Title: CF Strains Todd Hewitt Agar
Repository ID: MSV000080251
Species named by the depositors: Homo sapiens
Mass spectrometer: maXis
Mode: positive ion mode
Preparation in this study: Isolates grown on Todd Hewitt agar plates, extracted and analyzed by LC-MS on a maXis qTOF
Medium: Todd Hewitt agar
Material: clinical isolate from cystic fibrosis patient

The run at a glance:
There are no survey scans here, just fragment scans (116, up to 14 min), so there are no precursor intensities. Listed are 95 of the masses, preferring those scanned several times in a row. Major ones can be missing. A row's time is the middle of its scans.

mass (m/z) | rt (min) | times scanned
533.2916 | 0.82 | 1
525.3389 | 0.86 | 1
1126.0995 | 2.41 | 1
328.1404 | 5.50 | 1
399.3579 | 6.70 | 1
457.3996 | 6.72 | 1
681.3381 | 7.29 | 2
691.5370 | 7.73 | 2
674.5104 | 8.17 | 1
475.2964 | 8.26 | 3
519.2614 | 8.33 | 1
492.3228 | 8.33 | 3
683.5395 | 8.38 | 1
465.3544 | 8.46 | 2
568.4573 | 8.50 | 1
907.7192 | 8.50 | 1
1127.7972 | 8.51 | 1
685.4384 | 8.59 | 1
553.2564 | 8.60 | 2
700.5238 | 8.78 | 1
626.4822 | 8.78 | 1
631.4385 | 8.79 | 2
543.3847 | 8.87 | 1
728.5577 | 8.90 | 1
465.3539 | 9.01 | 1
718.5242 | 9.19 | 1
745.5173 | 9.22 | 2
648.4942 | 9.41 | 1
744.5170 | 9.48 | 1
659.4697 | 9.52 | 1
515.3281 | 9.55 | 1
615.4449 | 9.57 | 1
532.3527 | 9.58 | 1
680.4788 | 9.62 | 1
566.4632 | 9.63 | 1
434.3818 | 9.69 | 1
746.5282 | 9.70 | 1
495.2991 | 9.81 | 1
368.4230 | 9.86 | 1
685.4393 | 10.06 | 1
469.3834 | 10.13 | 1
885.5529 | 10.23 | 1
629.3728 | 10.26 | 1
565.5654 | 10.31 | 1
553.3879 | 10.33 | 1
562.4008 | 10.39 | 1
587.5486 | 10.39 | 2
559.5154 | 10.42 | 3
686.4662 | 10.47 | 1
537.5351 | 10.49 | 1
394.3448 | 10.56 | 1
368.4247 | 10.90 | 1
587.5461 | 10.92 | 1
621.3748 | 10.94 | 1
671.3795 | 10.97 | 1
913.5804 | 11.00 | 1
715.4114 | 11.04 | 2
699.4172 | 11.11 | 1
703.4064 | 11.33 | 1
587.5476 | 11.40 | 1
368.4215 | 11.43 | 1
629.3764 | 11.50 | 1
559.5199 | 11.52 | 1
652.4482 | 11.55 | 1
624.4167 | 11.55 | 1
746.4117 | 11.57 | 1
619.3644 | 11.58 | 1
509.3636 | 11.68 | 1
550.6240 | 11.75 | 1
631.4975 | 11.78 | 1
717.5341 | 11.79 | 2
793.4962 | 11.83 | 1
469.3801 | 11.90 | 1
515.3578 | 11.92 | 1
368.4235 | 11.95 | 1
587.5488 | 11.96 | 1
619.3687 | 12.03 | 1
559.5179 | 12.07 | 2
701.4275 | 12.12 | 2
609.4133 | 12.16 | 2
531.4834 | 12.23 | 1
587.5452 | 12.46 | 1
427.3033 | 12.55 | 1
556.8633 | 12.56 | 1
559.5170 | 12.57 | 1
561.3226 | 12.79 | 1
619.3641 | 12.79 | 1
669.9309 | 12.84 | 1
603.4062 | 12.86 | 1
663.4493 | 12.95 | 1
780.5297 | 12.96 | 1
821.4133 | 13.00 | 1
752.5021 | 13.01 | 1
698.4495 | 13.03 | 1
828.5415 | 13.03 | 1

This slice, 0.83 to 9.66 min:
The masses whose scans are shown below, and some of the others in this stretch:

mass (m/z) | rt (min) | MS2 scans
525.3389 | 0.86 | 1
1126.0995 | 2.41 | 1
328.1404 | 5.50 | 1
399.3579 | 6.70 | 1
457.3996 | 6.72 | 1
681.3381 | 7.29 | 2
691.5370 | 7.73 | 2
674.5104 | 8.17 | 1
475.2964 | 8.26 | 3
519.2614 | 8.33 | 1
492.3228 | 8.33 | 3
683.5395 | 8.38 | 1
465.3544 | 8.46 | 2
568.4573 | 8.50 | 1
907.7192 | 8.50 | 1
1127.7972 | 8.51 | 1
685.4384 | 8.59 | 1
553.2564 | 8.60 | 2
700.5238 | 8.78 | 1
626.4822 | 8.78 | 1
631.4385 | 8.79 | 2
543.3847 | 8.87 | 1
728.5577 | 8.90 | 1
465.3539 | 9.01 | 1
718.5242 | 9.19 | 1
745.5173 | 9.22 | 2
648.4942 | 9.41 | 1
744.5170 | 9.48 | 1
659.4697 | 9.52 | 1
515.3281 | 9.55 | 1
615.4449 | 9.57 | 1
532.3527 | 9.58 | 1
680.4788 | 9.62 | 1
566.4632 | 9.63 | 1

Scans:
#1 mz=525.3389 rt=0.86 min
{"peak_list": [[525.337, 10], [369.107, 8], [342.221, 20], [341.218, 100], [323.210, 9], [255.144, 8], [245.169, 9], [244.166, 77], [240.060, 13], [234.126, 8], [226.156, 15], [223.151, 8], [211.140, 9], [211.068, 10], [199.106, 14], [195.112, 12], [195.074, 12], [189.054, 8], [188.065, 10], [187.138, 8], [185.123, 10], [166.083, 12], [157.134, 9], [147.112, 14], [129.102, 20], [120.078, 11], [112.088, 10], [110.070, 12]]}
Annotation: Ion formula probably C25H45N6O6+. Estimated probability 0.53.
Annotated peaks: 525.337 = C25H45N6O6+ (precursor); 341.218 = C16H29N4O4+; 255.144 = C11H19N4O3+; 244.166 = C11H22N3O3+; 240.060 = C9H10N3O5+; 234.126 = C17H16N+; 223.151 = C6H19N6O3+; 211.140 = C6H19N4O4+; 211.068 = C4H11N4O6+; 195.112 = C10H15N2O2+; 189.054 = C11H9O3+; 188.065 = C6H10N3O4+; 157.134 = C8H17N2O+; 147.112 = C6H15N2O2+; 129.102 = C6H13N2O+; 112.088 = C5H10N3+; 110.070 = C5H8N3+

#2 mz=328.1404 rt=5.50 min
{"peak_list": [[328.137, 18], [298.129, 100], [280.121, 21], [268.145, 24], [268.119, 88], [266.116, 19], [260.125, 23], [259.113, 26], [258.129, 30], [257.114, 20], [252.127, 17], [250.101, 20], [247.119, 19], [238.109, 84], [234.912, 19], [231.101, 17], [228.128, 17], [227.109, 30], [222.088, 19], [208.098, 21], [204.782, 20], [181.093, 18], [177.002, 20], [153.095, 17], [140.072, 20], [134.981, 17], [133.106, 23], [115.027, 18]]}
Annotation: Mass differences fit CH2O to 298.129, C2H4O2 to 268.119. No formula scored well. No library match.

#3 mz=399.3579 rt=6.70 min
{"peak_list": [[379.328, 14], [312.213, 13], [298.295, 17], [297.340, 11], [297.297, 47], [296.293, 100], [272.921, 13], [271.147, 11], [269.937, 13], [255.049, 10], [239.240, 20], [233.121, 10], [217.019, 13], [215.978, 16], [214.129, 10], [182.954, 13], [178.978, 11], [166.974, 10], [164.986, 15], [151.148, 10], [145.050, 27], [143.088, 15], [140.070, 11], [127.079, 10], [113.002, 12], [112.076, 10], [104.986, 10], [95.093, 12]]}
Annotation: Ion formula probably C23H47N2O3+. Much of the strong signal is not assigned to this ion.

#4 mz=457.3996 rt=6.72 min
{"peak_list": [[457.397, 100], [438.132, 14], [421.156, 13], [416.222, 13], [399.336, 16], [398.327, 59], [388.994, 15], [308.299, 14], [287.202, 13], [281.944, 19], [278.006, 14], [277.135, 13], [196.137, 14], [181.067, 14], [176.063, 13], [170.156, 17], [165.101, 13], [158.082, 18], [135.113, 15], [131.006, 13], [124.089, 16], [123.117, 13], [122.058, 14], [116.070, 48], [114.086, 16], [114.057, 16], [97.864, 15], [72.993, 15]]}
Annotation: Mass differences fit C3H9N to 398.327. By mass alone: 123.117 C9H15+, 116.070 C5H10NO2+, 72.993 C2HO3+. No formula scored well. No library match.

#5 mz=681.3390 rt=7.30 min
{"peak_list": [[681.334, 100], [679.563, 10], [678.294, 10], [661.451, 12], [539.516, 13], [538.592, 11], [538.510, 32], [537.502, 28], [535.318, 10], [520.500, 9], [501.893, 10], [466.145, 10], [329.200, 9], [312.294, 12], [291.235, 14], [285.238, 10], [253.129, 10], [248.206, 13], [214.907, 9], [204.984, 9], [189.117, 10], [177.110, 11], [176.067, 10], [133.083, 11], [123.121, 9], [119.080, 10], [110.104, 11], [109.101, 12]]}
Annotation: By mass alone: 119.080 C4H11N2O2+, 109.101 C8H13+. No formula scored well. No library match.

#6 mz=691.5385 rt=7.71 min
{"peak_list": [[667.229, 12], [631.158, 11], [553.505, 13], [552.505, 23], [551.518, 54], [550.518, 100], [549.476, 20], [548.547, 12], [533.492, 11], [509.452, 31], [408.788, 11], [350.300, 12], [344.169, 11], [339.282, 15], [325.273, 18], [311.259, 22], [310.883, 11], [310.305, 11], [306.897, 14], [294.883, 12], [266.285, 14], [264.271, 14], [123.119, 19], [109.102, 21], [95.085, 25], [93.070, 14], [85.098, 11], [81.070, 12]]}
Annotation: Mass differences fit C2H8NO4P to 550.518. By mass alone: 95.085 C7H11+, 93.070 C7H9+, 81.070 C6H9+. No formula scored well. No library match.

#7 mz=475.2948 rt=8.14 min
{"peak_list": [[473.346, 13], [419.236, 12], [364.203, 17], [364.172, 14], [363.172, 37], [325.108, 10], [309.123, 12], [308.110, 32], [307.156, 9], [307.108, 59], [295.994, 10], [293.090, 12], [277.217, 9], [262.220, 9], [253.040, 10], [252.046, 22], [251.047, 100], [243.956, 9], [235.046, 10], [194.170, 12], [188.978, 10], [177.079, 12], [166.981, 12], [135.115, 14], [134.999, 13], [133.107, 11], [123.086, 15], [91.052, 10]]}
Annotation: Ion formula probably C28H44O4P+.

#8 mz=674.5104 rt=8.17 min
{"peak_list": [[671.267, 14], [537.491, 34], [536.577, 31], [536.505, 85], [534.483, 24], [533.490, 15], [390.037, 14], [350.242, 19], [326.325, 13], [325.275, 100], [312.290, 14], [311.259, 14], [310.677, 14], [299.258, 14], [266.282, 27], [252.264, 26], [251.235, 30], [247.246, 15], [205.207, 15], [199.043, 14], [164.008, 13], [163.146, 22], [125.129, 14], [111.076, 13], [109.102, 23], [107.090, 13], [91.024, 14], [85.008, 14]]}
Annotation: Ion formula probably C37H73NO7P+. Estimated probability 0.53.
Annotated peaks: 536.505 = C34H66NO3+; 534.483 = C34H64NO3+; 533.490 = C35H65O3+; 350.242 = C17H37NO4P+; 325.275 = C20H37O3+; 312.290 = C19H38NO2+; 311.259 = C19H35O3+; 299.258 = C18H35O3+; 266.282 = C18H36N+; 251.235 = C17H31O+; 109.102 = C8H13+

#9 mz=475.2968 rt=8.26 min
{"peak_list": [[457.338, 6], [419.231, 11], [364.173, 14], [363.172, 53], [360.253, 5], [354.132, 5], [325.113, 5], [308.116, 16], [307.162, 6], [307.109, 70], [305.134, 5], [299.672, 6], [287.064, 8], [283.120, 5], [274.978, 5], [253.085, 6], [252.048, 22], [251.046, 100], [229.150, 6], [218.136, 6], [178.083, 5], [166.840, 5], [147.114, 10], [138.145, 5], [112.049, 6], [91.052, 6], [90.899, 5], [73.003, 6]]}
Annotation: Ion formula probably C28H44O4P+. This spectrum alone may not be enough to confirm it. Estimated probability 0.55.
Possible structures for C28H43O4P [M+H]+ (probability): bis(2,4-ditert-butylphenyl) hydrogen phosphate, CC(C)(C)c1ccc(OP(=O)(O)Oc2ccc(C(C)(C)C)cc2C(C)(C)C)c(C(C)(C)C)c1 19%; bis(3,5-ditert-butyl-4-hydroxyphenyl)phosphinic acid, CC(C)(C)c1cc(P(=O)(O)c2cc(C(C)(C)C)c(O)c(C(C)(C)C)c2)cc(C(C)(C)C)c1O 3%; CC(C)(C)c1cc(-c2cc(C(C)(C)C)cc(C(C)(C)C)c2OP(O)O)c(O)c(C(C)(C)C)c1 3%; bis(3,5-ditert-butylphenyl) hydrogen phosphate, CC(C)(C)c1cc(OP(=O)(O)Oc2cc(C(C)(C)C)cc(C(C)(C)C)c2)cc(C(C)(C)C)c1 3%; none of these 72%
Annotated peaks: 419.231 = C24H36O4P+ (loss of C4H8); 363.172 = C20H28O4P+; 307.109 = C16H20O4P+; 251.046 = C12H12O4P+

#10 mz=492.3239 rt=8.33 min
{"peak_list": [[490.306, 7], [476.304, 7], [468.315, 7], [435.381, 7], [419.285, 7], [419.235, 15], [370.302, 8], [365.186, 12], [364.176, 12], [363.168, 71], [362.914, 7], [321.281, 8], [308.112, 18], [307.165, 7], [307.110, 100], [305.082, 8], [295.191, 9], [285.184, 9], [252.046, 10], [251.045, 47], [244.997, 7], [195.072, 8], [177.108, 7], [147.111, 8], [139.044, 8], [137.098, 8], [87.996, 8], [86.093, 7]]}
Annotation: Ion formula probably C28H47NO4P+. Estimated probability 0.54.
Annotated peaks: 419.235 = C24H36O4P+ (loss of C4H11N); 365.186 = C20H30O4P+; 363.168 = C20H28O4P+; 307.110 = C16H20O4P+; 251.045 = C12H12O4P+

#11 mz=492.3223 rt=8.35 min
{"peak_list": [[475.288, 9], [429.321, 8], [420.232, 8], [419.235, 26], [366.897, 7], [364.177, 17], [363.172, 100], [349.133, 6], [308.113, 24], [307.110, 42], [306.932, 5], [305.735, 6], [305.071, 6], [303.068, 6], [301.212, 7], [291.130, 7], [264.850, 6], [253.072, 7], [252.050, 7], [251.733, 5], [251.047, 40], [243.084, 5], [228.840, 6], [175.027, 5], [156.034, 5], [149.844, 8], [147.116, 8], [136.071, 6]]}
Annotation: Ion formula probably C30H42N3O3+.

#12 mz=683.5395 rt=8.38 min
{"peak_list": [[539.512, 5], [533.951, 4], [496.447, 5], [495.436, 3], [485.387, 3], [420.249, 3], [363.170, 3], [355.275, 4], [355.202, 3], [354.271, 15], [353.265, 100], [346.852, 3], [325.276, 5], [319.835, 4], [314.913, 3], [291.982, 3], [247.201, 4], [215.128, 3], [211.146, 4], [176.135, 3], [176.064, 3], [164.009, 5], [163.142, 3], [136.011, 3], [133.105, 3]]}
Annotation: Ion formula probably C38H76NaO8+. This spectrum alone may not be enough to confirm it. Estimated probability 0.71.

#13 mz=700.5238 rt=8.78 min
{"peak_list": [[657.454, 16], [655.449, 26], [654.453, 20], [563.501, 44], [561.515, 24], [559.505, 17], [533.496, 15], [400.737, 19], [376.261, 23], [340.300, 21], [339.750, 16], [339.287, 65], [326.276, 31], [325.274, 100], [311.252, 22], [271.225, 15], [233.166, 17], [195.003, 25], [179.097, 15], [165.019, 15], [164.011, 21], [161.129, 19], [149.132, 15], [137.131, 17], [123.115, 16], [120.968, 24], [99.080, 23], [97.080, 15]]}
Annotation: Mass differences fit C2H8NO4P to 559.505. By mass alone: 149.132 C11H17+. No formula scored well. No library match.

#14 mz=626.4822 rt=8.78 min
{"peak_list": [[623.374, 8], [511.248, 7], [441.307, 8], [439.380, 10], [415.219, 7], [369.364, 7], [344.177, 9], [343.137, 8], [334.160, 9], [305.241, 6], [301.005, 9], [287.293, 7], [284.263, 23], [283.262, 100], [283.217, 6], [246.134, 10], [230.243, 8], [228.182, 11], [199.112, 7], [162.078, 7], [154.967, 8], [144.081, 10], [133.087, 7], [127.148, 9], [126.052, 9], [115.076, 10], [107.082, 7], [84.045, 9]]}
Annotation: By mass alone: 144.081 C10H10N+, 127.148 C9H19+, 84.045 C4H6NO+. No formula scored well. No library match.

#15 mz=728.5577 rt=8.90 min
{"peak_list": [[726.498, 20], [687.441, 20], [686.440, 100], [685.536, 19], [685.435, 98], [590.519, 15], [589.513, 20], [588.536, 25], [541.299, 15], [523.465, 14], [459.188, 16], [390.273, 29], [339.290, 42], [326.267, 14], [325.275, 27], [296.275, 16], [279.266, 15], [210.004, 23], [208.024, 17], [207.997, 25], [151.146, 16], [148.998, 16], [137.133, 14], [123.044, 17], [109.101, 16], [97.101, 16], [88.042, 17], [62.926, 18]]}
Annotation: Ion formula probably C41H79NO7P+.

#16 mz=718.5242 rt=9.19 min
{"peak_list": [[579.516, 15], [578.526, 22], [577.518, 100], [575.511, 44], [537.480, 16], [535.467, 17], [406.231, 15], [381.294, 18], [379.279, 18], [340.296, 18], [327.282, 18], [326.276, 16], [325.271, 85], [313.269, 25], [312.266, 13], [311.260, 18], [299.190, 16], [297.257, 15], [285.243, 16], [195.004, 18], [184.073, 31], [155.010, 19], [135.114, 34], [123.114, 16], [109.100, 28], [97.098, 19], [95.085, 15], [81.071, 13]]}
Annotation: By mass alone: 95.085 C7H11+, 81.071 C6H9+. No formula scored well. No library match.

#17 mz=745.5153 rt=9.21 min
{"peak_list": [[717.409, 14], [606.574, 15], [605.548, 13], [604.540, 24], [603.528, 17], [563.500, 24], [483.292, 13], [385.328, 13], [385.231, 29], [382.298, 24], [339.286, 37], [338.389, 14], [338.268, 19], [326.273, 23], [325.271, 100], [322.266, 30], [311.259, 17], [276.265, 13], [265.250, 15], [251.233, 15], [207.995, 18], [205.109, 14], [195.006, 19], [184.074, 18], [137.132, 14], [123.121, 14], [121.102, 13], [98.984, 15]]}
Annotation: By mass alone: 137.132 C10H17+, 121.102 C9H13+. No formula scored well. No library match.

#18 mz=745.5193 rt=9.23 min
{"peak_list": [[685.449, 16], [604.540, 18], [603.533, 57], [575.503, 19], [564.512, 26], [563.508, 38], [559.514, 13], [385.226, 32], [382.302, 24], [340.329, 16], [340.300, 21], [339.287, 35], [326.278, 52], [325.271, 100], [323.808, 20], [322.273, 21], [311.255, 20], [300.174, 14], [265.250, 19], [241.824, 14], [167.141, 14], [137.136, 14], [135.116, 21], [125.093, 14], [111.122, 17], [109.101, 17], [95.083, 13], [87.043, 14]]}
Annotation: By mass alone: 109.101 C8H13+, 87.043 C4H7O2+. No formula scored well. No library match.

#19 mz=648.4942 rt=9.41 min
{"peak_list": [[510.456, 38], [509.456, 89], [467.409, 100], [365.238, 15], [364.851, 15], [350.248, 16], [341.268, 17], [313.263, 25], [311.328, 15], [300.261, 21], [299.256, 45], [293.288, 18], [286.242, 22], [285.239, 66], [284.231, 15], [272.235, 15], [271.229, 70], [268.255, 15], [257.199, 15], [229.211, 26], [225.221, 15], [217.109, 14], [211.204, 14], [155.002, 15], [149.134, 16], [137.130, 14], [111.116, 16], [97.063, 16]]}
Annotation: By mass alone: 111.116 C8H15+. No formula scored well. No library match.

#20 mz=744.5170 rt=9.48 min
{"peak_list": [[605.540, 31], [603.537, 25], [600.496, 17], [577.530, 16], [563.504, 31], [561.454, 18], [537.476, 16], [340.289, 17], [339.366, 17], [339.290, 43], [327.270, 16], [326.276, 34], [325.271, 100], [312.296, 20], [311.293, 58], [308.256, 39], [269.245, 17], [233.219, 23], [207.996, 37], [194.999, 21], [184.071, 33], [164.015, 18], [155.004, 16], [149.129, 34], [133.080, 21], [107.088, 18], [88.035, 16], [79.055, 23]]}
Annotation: Ion formula probably C40H75NO9P+. Estimated probability 0.79.
Annotated peaks: 603.537 = C39H71O4+; 600.496 = C38H66NO4+; 563.504 = C36H67O4+; 339.290 = C21H39O3+; 327.270 = C23H35O+; 325.271 = C20H37O3+; 311.293 = C20H39O2+; 308.256 = C19H34NO2+; 269.245 = C17H33O2+; 184.071 = C5H15NO4P+; 79.055 = C6H7+

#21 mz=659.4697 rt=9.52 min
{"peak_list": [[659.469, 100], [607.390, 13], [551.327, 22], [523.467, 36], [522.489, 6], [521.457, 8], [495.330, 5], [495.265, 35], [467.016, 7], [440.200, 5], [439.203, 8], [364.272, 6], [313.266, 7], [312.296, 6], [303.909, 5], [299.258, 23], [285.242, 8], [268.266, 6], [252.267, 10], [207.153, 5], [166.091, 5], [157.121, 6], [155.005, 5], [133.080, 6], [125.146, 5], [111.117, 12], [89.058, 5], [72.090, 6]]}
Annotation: By mass alone: 111.117 C8H15+, 89.058 C4H9O2+. No formula scored well. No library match.

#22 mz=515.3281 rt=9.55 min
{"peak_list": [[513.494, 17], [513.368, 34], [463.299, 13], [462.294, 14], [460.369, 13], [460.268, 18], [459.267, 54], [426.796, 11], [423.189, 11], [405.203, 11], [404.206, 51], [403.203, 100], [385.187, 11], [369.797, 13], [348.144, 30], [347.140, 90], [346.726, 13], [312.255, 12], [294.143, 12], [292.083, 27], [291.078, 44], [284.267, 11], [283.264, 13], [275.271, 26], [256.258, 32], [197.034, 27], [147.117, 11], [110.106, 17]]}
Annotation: Ion formula probably C31H48O4P+. This scan alone may not settle the call. Much of the strong signal is not assigned to this ion.

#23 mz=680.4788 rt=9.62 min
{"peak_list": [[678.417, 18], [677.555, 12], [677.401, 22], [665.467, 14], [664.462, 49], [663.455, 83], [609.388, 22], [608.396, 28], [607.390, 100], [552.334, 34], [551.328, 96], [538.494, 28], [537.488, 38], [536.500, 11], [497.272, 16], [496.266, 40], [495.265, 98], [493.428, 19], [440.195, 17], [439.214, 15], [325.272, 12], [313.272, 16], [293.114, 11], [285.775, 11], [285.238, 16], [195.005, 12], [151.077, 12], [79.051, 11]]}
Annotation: Ion formula probably C42H67NO4P+. Estimated probability 0.86. Class: Organic phosphoric acids and derivatives.
Annotated peaks: 663.455 = C42H64O4P+ (loss of NH3); 607.390 = C38H56O4P+ (loss of C4H11N); 551.328 = C34H48O4P+; 538.494 = C37H64NO+; 495.265 = C30H40O4P+; 440.195 = C25H31NO4P+

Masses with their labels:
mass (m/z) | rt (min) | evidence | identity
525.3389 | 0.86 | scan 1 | tentatively C25H45N6O6+
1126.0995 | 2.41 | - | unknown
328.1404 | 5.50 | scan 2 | unknown
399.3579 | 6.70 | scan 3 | tentatively C23H47N2O3+ (the spectrum may be mixed)
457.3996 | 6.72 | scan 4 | unknown
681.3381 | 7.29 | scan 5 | unknown
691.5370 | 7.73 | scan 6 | unknown
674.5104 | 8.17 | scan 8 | tentatively C37H73NO7P+
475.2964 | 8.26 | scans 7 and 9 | tentatively C28H44O4P+
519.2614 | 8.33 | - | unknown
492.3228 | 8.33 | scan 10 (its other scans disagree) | tentatively C28H47NO4P+
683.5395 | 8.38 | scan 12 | tentatively C38H76NaO8+
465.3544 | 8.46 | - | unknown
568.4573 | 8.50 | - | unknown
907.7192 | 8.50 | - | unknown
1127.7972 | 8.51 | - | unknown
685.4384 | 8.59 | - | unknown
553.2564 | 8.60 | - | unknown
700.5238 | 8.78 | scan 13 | unknown
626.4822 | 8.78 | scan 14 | unknown
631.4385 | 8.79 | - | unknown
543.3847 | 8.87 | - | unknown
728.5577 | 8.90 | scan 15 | tentatively C41H79NO7P+
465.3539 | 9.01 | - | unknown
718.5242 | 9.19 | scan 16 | unknown
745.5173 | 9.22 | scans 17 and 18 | unknown
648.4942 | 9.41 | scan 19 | unknown
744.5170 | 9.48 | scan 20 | tentatively C40H75NO9P+
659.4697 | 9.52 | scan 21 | unknown
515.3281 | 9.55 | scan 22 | tentatively C31H48O4P+ (the spectrum may be mixed)
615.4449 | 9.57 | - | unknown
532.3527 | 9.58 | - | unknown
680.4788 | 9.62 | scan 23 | tentatively C42H67NO4P+
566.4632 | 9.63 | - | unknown